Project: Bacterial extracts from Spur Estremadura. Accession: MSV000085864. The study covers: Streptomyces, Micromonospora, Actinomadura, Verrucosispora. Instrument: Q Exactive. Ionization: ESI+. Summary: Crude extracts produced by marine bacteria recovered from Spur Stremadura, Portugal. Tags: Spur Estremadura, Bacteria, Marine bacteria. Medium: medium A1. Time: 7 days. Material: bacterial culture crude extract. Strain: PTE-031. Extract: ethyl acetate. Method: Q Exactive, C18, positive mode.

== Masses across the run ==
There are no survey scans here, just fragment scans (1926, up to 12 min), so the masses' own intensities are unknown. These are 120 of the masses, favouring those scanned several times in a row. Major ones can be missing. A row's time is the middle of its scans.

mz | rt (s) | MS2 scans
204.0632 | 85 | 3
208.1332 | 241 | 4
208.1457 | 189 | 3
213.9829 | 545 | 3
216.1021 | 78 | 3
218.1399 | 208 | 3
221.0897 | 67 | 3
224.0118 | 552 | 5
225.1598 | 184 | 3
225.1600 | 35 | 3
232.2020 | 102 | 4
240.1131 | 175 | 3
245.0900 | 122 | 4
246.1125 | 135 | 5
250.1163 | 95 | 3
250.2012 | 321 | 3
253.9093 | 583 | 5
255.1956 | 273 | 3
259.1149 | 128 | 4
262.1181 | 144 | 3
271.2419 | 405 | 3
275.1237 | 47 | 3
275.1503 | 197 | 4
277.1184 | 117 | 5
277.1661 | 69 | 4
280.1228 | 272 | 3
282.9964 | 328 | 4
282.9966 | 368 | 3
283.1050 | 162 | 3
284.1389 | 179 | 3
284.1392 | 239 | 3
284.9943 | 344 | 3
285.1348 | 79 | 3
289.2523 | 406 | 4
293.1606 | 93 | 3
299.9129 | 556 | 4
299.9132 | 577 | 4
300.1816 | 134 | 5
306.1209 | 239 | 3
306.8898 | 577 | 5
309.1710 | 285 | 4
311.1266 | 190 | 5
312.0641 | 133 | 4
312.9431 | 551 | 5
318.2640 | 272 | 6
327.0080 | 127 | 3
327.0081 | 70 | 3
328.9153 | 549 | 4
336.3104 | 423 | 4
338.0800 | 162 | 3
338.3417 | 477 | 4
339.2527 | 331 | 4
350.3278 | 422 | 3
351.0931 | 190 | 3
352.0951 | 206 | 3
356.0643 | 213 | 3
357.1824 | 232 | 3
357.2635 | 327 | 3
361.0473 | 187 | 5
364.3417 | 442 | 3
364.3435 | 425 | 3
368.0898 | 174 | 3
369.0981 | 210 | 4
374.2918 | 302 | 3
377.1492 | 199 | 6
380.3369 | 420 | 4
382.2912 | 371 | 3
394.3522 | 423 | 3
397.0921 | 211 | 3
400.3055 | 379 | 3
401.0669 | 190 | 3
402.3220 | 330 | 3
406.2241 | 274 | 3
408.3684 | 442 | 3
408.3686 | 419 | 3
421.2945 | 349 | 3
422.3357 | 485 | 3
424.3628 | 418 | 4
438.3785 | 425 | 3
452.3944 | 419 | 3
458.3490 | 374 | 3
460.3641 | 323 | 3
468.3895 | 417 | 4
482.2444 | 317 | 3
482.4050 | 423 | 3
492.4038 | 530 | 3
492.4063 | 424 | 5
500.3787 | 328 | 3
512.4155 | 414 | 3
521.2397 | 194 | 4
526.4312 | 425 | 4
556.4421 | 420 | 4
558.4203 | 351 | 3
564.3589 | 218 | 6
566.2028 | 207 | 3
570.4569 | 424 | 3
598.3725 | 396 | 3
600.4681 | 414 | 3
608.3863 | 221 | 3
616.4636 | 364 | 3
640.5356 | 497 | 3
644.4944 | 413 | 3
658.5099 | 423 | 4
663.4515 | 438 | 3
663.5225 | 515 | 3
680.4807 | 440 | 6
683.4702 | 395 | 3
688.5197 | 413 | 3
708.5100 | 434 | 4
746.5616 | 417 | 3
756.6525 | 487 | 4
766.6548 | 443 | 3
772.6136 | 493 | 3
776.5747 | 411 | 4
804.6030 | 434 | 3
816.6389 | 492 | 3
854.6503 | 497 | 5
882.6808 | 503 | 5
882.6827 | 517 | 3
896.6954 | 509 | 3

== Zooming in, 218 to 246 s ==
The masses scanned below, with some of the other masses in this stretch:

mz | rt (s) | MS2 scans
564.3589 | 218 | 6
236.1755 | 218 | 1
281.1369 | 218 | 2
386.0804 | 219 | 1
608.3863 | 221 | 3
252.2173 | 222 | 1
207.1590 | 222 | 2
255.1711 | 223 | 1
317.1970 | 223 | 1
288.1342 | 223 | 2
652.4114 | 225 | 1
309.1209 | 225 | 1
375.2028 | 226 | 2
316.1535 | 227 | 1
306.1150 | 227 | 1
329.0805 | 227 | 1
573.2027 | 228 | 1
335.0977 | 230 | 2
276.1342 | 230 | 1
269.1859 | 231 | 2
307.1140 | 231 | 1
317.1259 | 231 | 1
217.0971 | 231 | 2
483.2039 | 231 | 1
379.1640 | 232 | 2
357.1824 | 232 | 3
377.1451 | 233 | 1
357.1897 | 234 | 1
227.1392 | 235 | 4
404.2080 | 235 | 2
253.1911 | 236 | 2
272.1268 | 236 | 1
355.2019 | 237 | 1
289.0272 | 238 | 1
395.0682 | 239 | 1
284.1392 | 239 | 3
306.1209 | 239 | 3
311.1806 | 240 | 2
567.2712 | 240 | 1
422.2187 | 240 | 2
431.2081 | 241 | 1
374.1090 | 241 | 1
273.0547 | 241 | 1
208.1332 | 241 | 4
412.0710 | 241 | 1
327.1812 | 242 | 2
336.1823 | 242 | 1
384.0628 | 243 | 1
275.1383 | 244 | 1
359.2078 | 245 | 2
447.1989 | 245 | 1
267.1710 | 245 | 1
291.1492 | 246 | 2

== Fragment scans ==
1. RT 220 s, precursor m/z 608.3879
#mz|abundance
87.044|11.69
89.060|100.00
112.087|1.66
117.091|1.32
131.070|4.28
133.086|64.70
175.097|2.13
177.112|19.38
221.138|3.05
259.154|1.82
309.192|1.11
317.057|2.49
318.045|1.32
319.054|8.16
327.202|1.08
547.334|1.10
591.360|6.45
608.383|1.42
Formula C26H54O14, ion [M+NH4]+. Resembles HO-PEG13-OH (OCCOCCOCCOCCOCCOCCOCCOCCOCCOCCOCCOCCOCCO) but not peak for peak; possibly an isomer.
Annotated peaks:
608.383 precursor
309.192 C14H29O7+
221.138 C10H21O5+
177.112 C8H17O4+
133.086 C6H13O3+
117.091 C6H13O2+
89.060 C4H9O2+
87.044 C4H7O2+

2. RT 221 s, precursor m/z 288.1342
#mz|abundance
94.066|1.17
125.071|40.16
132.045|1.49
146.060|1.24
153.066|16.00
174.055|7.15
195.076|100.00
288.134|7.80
Composition C15H18N3O3+; not identified further. Estimated probability 1.00.
Annotated peaks:
288.134 precursor
195.076 C9H11N2O3+
174.055 C10H8NO2+
153.066 C7H9N2O2+
125.071 C6H9N2O+

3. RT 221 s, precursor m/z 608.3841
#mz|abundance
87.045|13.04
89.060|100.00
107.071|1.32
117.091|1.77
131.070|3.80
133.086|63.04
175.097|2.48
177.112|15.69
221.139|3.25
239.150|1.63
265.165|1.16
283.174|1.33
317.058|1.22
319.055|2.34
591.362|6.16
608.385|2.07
C26H54O14, [M+NH4]+: HO-PEG13-OH or an isomer (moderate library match). OCCOCCOCCOCCOCCOCCOCCOCCOCCOCCOCCOCCOCCO.
Annotated peaks:
608.385 precursor
265.165 C12H25O6+
221.139 C10H21O5+
177.112 C8H17O4+
133.086 C6H13O3+
117.091 C6H13O2+
89.060 C4H9O2+
87.045 C4H7O2+

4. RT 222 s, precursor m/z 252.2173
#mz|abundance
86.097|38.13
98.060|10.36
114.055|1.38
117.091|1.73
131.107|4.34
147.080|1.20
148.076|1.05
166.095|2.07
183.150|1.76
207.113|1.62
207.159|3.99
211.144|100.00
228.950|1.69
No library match. No confident formula.

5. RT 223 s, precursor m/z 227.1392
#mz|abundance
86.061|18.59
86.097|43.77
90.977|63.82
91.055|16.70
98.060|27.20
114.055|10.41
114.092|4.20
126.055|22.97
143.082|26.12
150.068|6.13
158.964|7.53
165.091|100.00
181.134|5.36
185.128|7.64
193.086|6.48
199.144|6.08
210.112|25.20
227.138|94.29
Ion C11H19N2O3+, likely [M+H]+ of C11H18N2O3; structure open. Estimated probability 0.87. Class: Carboxylic acids and derivatives.
Annotated peaks:
227.138 precursor
210.112 C11H16NO3+
199.144 C10H19N2O2+
185.128 C9H17N2O2+
181.134 C10H17N2O+
165.091 C10H13O2+
143.082 C6H11N2O2+
126.055 C6H8NO2+
114.092 C6H12NO+
114.055 C5H8NO2+
98.060 C5H8NO+
91.055 C7H7+
86.097 C5H12N+
86.061 C4H8NO+

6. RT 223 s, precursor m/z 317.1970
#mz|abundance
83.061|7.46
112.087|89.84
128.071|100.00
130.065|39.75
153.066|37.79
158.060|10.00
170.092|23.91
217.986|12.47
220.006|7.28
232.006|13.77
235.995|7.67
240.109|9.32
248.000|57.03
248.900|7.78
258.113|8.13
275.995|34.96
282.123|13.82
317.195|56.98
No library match. No confident formula. By mass alone: 130.065 C9H8N+, 83.061 C4H7N2+. Commonly read as 130.065 (indole methylene), though other structures fit.

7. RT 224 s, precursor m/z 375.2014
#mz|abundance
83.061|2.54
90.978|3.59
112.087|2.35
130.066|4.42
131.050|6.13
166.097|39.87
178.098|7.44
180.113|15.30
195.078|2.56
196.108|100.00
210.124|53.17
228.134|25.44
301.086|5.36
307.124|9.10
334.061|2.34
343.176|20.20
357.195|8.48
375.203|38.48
Tentative composition C19H27N4O4+. Estimated probability 0.51.
Annotated peaks:
375.203 precursor
343.176 C18H23N4O3+
228.134 C10H18N3O3+
210.124 C10H16N3O2+
196.108 C9H14N3O2+
180.113 C9H14N3O+
178.098 C9H12N3O+
166.097 C8H12N3O+
131.050 C9H7O+
130.066 C9H8N+

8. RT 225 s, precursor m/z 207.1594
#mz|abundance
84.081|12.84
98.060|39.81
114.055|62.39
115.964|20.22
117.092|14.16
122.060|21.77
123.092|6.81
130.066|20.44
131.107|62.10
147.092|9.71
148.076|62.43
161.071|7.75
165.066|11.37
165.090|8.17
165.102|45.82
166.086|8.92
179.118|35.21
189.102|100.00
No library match. No confident formula. By mass alone: 123.092 C7H11N2+, 117.092 C6H13O2+, 84.081 C5H10N+.

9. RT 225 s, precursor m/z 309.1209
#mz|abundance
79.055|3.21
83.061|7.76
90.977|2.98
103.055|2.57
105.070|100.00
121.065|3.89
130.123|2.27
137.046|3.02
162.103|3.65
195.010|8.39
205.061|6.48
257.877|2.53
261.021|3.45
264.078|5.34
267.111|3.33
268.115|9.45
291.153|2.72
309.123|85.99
Tentative composition C18H17N2O3+. Estimated probability 0.58.
Annotated peaks:
309.123 precursor
205.061 C10H9N2O3+
105.070 C8H9+
83.061 C4H7N2+

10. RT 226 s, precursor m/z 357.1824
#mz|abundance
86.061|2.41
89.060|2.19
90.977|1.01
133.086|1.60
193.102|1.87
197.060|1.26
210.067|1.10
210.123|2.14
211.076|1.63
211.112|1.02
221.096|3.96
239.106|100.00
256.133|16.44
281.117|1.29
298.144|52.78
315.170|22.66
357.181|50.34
Ion C20H25N2O4+, likely [M+H]+ of C20H24N2O4; structure open. Estimated probability 0.97. Class: Phenols.
Annotated peaks:
357.181 precursor
315.170 C18H23N2O3+
298.144 C18H20NO3+
256.133 C16H18NO2+
239.106 C16H15O2+
Structure candidates for C20H24N2O4 [M+H]+, most likely first:
CC(=O)NCCc1ccc(O)c(-c2cc(CCNC(C)=O)ccc2O)c1 0.23
CC(=O)NCCc1ccc(O)cc1-c1cc(O)ccc1CCNC(C)=O (in silico) 0.06
something else 0.71

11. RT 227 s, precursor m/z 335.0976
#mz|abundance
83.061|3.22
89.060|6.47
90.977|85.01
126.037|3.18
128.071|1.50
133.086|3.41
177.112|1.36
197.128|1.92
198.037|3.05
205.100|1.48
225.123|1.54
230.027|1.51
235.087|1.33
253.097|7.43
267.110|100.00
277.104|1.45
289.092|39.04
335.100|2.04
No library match. No confident formula. Mass differences fit CH2O2 to 289.092. By mass alone: 89.060 C4H9O2+.

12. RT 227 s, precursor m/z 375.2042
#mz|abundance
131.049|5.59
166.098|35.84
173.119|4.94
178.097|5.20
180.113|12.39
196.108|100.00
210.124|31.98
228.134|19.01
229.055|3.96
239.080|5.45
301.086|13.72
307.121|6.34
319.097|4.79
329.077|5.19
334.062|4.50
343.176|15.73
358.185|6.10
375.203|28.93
Tentative composition C19H27N4O4+. Estimated probability 0.51.
Annotated peaks:
375.203 precursor
343.176 C18H23N4O3+
228.134 C10H18N3O3+
210.124 C10H16N3O2+
196.108 C9H14N3O2+
180.113 C9H14N3O+
178.097 C9H12N3O+
166.098 C8H12N3O+
131.049 C9H7O+

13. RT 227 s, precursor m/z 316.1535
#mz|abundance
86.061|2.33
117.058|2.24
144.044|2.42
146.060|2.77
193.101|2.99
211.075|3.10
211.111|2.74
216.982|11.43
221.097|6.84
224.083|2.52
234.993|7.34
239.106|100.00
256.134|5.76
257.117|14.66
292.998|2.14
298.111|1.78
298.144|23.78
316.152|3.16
Ion C18H22NO4+, likely [M+H]+ of C18H21NO4; structure open. Estimated probability 0.90.
Annotated peaks:
316.152 precursor
298.144 C18H20NO3+
257.117 C16H17O3+
256.134 C16H18NO2+
239.106 C16H15O2+
221.097 C16H13O+

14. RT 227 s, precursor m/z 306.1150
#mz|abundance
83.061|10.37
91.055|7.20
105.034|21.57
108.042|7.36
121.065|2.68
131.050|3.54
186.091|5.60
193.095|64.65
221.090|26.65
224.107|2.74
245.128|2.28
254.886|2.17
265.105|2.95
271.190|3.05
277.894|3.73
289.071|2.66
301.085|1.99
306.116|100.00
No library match. No confident formula. By mass alone: 91.055 C7H7+, 83.061 C4H7N2+.

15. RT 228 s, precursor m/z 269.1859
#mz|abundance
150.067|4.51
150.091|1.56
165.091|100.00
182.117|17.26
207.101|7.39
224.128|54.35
Ion C14H25N2O3+, likely [M+NH4]+ of C14H21NO3; structure open. This scan alone may not settle the call. Estimated probability 0.73.
Annotated peaks:
224.128 C12H18NO3+
182.117 C10H16NO2+
165.091 C10H13O2+

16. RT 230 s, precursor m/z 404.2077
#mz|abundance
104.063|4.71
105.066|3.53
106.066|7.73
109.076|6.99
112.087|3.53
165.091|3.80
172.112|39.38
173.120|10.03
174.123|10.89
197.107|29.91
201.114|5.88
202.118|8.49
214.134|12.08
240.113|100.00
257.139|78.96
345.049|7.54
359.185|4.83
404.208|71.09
Tentative composition C23H26N5O2+. Estimated probability 0.66.
Annotated peaks:
404.208 precursor
359.185 C22H23N4O+
257.139 C14H17N4O+
240.113 C14H14N3O+
214.134 C13H16N3+
201.114 C11H13N4+
197.107 C13H13N2+
174.123 C7H16N3O2+
173.120 C12H15N+•
172.112 C12H14N+
109.076 C6H9N2+
106.066 C7H8N+

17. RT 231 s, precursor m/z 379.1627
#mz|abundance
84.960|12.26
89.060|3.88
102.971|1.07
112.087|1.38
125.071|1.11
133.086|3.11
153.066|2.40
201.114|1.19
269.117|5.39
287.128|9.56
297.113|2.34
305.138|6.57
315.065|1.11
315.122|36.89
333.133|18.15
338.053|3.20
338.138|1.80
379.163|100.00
Comes out with scan 10, and together they fit one molecule, C20H24N2O4, as [M+H]+ there and [M+Na]+ here. The ion is then C20H24N2NaO4+.
Annotated peaks:
379.163 precursor
333.133 C19H20NNaO3+•
305.138 C18H20NNaO2+•
297.113 C18H17O4+
287.128 C17H19O4+
153.066 C7H9N2O2+

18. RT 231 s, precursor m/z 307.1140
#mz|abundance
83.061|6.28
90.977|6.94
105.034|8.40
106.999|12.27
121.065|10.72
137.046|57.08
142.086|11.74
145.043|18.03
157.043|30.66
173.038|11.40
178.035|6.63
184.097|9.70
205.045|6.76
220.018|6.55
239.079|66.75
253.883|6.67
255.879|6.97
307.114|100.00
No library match. Candidate ion formulas, none certain: C12H23N2O3S2+, score 0.16. By mass alone: 83.061 C4H7N2+.

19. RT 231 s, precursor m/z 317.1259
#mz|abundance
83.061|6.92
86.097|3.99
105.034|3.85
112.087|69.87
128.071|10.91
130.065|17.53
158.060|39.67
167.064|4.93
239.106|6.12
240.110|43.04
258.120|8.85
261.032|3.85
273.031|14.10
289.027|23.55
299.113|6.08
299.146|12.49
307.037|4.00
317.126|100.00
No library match. No confident formula. By mass alone: 130.065 C9H8N+, 86.097 C5H12N+, 83.061 C4H7N2+. Commonly read as 130.065 (indole methylene), though other structures fit.

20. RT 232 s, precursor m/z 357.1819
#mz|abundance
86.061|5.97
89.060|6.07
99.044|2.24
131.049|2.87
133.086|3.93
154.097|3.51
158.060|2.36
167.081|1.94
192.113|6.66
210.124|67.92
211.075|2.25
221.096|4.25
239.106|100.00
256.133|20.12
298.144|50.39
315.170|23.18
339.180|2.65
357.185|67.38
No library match. No confident formula. Mass differences fit C2H2O to 315.170. By mass alone: 89.060 C4H9O2+, 86.061 C4H8NO+.

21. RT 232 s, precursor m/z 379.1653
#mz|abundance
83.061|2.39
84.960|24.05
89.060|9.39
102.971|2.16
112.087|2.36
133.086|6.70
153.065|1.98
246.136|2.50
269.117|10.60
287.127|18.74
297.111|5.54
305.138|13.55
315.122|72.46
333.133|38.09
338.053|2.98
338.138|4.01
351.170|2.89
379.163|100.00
Appears at about the same time as scan 10, and together they fit one molecule, C20H24N2O4, as [M+H]+ there and [M+Na]+ here. So this ion is probably C20H24N2NaO4+.
Annotated peaks:
379.163 precursor
333.133 C19H20NNaO3+•
305.138 C18H20NNaO2+•
287.127 C17H19O4+

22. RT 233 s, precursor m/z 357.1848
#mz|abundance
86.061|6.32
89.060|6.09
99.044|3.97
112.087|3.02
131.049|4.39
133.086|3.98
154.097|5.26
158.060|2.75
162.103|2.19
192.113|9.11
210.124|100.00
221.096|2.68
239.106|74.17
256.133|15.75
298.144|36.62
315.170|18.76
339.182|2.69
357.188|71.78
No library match. No confident formula. By mass alone: 89.060 C4H9O2+, 86.061 C4H8NO+.

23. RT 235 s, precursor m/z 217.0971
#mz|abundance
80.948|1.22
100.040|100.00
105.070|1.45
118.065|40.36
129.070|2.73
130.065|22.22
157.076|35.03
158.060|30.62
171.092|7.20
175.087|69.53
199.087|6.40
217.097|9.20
[M+H]+ of C12H12N2O2, probably N-Acetyl-beta-oxotryptamine, CC(=O)NCC(=O)c1c[nH]c2ccccc12. Estimated probability 0.70. Class: Indoles and derivatives.
Annotated peaks:
217.097 precursor
199.087 C12H11N2O+
175.087 C10H11N2O+
171.092 C11H11N2+
158.060 C10H8NO+ (piece *CC(=O)c1c[nH]c2ccccc12)
157.076 C10H9N2+
130.065 C9H8N+ indolylmethyl (quinolinium)
118.065 C8H8N+ (piece *c1c[nH]c2ccccc12)
100.040 C4H6NO2+ (piece *C(=O)CNC(C)=O)
Structure candidates for C12H12N2O2 [M+H]+, most likely first:
N-Acetyl-beta-oxotryptamine, CC(=O)NCC(=O)c1c[nH]c2ccccc12 0.70
N-[(1S)-1-(1H-indol-3-yl)-2-oxoethyl]acetamide, CC(=O)NC(C=O)c1c[nH]c2ccccc12 0.04
something else 0.26

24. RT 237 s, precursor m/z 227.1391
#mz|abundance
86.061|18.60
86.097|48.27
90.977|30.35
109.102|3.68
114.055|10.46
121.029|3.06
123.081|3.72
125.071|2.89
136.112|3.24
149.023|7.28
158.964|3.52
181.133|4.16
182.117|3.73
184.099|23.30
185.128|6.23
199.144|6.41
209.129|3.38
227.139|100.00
Ion C11H19N2O3+, likely [M+H]+ of C11H18N2O3; structure open. Estimated probability 0.86. Class: Carboxylic acids and derivatives.
Annotated peaks:
227.139 precursor
209.129 C11H17N2O2+
199.144 C10H19N2O2+
185.128 C9H17N2O2+
182.117 C10H16NO2+
181.133 C10H17N2O+
136.112 C9H14N+
125.071 C6H9N2O+
123.081 C8H11O+
121.029 C7H5O2+
114.055 C5H8NO2+
109.102 C8H13+
86.097 C5H12N+
86.061 C4H8NO+

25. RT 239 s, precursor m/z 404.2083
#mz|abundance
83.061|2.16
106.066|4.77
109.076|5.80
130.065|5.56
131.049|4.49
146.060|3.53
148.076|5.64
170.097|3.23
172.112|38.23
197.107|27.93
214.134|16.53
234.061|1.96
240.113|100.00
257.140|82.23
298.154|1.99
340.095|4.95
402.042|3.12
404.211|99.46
Tentative composition C23H26N5O2+. Estimated probability 0.66.
Annotated peaks:
404.211 precursor
257.140 C14H17N4O+
240.113 C14H14N3O+
214.134 C13H16N3+
197.107 C13H13N2+
172.112 C12H14N+
148.076 C9H10NO+
131.049 C9H7O+
130.065 C9H8N+
109.076 C6H9N2+
106.066 C7H8N+

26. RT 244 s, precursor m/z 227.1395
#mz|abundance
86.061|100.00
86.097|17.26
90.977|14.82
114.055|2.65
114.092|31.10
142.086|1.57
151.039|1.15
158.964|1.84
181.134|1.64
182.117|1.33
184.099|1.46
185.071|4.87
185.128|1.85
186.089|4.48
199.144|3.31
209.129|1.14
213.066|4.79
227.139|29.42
Composition C11H19N2O3+; not identified further. Estimated probability 1.00. Class: Carboxylic acids and derivatives.
Annotated peaks:
227.139 precursor
114.092 C6H12NO+
86.097 C5H12N+
86.061 C4H8NO+

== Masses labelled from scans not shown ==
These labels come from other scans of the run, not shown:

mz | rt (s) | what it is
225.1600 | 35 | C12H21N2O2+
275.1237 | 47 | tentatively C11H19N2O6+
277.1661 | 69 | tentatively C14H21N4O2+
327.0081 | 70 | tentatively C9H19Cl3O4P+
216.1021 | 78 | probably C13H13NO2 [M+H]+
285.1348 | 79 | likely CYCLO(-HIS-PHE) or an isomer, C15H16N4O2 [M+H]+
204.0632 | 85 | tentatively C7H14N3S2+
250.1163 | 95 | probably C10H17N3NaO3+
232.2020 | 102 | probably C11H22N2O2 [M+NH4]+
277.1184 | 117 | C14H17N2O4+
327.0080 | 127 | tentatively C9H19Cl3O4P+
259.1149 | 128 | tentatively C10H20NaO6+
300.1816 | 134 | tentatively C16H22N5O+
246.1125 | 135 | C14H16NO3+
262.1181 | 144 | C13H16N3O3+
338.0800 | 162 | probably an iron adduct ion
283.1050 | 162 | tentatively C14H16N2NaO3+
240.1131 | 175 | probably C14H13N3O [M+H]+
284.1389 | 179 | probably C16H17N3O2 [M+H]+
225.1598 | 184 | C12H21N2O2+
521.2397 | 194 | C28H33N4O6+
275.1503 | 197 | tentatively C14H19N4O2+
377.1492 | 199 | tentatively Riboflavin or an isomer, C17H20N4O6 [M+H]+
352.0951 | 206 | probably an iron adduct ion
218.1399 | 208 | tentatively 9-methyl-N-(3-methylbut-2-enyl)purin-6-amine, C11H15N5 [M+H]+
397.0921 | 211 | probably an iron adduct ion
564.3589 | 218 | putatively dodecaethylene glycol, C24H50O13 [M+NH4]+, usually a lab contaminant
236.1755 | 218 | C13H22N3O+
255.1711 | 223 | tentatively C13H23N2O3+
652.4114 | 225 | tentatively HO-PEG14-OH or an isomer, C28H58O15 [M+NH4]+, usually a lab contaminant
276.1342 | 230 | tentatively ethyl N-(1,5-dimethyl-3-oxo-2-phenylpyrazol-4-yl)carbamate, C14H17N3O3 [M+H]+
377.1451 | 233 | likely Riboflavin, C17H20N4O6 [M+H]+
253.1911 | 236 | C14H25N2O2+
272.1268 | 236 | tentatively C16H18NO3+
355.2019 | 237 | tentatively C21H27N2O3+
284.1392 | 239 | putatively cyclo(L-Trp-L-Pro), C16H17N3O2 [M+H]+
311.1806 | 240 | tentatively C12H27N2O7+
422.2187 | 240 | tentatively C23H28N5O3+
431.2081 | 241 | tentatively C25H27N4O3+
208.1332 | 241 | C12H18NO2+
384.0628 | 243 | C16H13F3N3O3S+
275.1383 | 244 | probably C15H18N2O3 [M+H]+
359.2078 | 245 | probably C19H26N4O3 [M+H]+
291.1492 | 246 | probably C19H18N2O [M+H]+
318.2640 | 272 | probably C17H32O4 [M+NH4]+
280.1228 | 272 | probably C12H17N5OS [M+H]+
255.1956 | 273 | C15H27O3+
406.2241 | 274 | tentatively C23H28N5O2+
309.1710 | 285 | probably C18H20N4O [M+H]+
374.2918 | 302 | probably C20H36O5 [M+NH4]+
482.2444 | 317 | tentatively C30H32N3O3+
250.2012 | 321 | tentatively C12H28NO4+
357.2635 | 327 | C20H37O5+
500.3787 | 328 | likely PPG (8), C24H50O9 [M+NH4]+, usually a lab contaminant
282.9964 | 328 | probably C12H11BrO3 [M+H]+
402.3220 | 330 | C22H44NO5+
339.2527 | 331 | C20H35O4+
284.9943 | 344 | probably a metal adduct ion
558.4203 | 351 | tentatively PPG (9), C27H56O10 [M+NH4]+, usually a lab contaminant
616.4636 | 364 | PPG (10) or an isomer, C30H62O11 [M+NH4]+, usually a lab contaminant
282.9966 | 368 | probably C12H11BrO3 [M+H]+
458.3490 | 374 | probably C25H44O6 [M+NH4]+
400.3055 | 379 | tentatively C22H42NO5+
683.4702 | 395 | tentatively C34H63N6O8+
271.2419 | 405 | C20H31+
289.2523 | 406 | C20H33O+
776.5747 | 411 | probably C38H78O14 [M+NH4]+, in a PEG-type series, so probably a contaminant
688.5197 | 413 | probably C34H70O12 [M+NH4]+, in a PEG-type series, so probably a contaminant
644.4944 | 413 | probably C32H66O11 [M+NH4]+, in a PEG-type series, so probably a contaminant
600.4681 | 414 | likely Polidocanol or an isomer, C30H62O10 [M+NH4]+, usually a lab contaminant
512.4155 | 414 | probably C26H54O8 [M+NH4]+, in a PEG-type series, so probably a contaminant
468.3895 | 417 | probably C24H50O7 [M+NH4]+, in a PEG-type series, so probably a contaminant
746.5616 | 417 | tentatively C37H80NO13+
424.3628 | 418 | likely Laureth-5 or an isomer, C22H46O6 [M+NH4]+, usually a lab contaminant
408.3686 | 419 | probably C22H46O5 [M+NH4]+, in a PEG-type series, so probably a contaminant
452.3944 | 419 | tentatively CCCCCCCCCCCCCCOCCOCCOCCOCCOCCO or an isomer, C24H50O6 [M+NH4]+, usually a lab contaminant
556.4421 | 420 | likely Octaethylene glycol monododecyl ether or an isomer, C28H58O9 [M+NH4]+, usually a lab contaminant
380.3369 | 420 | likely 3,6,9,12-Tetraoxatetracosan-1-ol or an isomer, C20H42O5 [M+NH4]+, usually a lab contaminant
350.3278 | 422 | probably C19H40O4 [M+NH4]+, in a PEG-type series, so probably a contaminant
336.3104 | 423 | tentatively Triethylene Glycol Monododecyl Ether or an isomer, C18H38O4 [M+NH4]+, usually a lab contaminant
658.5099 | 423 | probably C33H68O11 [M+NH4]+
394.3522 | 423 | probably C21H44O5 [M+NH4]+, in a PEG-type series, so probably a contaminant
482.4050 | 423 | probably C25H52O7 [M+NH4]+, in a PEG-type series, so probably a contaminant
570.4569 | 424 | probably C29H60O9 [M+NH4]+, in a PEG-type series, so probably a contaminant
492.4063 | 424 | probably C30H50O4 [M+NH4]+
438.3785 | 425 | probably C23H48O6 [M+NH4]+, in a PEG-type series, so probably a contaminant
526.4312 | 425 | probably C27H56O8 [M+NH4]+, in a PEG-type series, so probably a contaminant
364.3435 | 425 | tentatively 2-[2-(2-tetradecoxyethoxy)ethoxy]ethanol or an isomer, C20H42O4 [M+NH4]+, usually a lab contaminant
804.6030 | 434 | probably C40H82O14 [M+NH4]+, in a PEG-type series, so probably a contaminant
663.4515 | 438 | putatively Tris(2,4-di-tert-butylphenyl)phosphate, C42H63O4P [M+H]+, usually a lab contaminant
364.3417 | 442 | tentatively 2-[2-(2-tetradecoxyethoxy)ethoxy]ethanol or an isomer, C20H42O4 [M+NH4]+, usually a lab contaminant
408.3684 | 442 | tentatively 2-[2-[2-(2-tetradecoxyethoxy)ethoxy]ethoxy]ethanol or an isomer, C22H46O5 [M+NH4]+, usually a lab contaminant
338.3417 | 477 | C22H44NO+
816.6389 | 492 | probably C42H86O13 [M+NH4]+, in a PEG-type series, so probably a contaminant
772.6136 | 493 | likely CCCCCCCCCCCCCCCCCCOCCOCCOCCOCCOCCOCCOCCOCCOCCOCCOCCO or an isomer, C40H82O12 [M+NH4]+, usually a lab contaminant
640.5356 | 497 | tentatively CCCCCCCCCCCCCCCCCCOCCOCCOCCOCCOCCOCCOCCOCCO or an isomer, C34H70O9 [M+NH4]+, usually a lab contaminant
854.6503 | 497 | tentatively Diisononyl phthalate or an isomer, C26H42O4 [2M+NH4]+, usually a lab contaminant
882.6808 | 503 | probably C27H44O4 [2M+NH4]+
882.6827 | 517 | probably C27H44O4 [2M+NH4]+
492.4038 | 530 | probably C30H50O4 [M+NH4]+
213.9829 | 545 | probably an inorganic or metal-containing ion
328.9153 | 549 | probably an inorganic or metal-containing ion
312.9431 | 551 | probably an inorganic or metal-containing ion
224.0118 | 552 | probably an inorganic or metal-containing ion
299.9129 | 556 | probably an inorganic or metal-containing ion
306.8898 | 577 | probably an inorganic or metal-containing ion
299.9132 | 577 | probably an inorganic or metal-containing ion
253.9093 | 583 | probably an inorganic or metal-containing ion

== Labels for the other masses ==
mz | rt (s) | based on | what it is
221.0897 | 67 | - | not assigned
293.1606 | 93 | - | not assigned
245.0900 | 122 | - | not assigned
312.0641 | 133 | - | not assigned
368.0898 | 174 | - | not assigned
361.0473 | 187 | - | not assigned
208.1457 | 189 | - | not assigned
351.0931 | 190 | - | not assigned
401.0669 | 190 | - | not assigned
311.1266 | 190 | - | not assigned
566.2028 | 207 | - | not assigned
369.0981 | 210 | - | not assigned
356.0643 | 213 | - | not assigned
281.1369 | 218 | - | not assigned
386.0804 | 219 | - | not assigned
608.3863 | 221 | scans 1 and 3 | tentatively HO-PEG13-OH or an isomer, C26H54O14 [M+NH4]+, usually a lab contaminant
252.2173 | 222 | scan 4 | not assigned
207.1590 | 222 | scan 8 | not assigned
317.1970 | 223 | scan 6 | not assigned
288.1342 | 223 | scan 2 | C15H18N3O3+
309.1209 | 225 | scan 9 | tentatively C18H17N2O3+
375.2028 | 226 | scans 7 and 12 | tentatively C19H27N4O4+
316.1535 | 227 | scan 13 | probably C18H21NO4 [M+H]+
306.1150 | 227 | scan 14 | not assigned
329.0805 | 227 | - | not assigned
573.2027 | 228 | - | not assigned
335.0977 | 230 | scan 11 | not assigned
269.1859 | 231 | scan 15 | probably C14H21NO3 [M+NH4]+
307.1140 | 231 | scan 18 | not assigned
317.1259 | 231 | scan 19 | not assigned
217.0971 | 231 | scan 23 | likely N-Acetyl-beta-oxotryptamine, C12H12N2O2 [M+H]+
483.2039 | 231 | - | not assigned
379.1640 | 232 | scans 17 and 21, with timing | probably [M+Na]+ of the molecule that gives 357.1824 (C20H24N2O4)
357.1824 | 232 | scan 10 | probably C20H24N2O4 [M+H]+
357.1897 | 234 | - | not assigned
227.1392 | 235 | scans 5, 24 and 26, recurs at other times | probably C11H18N2O3 [M+H]+ (perhaps background, or a peak's tail)
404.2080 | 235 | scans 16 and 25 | tentatively C23H26N5O2+
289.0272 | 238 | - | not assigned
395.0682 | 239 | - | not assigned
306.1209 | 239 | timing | probably [M+Na]+ of the molecule that gives 284.1392 (putatively cyclo(L-Trp-L-Pro))
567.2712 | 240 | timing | probably [2M+H]+ of the molecule that gives 284.1392 (putatively cyclo(L-Trp-L-Pro))
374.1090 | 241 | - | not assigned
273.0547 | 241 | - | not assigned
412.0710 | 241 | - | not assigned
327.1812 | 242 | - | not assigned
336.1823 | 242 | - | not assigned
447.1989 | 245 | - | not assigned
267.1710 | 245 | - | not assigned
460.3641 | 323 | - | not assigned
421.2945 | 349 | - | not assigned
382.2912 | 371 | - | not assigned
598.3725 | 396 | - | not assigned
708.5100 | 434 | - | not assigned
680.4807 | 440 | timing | probably [M+NH4]+ of the molecule that gives 663.4515 (putatively Tris(2,4-di-tert-butylphenyl)phosphate), usually a lab contaminant
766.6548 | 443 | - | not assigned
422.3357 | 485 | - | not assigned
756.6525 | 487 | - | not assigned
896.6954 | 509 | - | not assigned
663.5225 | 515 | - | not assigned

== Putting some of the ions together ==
- At 232 s, 2 masses probably come from one molecule, C20H24N2O4: 357.1824 [M+H]+ and 379.1640 [M+Na]+.
- At 239 s, 3 masses probably come from one molecule, putatively cyclo(L-Trp-L-Pro) (C16H17N3O2): 284.1392 [M+H]+, 306.1209 [M+Na]+ and 567.2712 [2M+H]+.
- At 438 s, 2 masses probably come from one molecule, putatively Tris(2,4-di-tert-butylphenyl)phosphate (C42H63O4P), usually a lab contaminant: 663.4515 [M+H]+ and 680.4807 [M+NH4]+.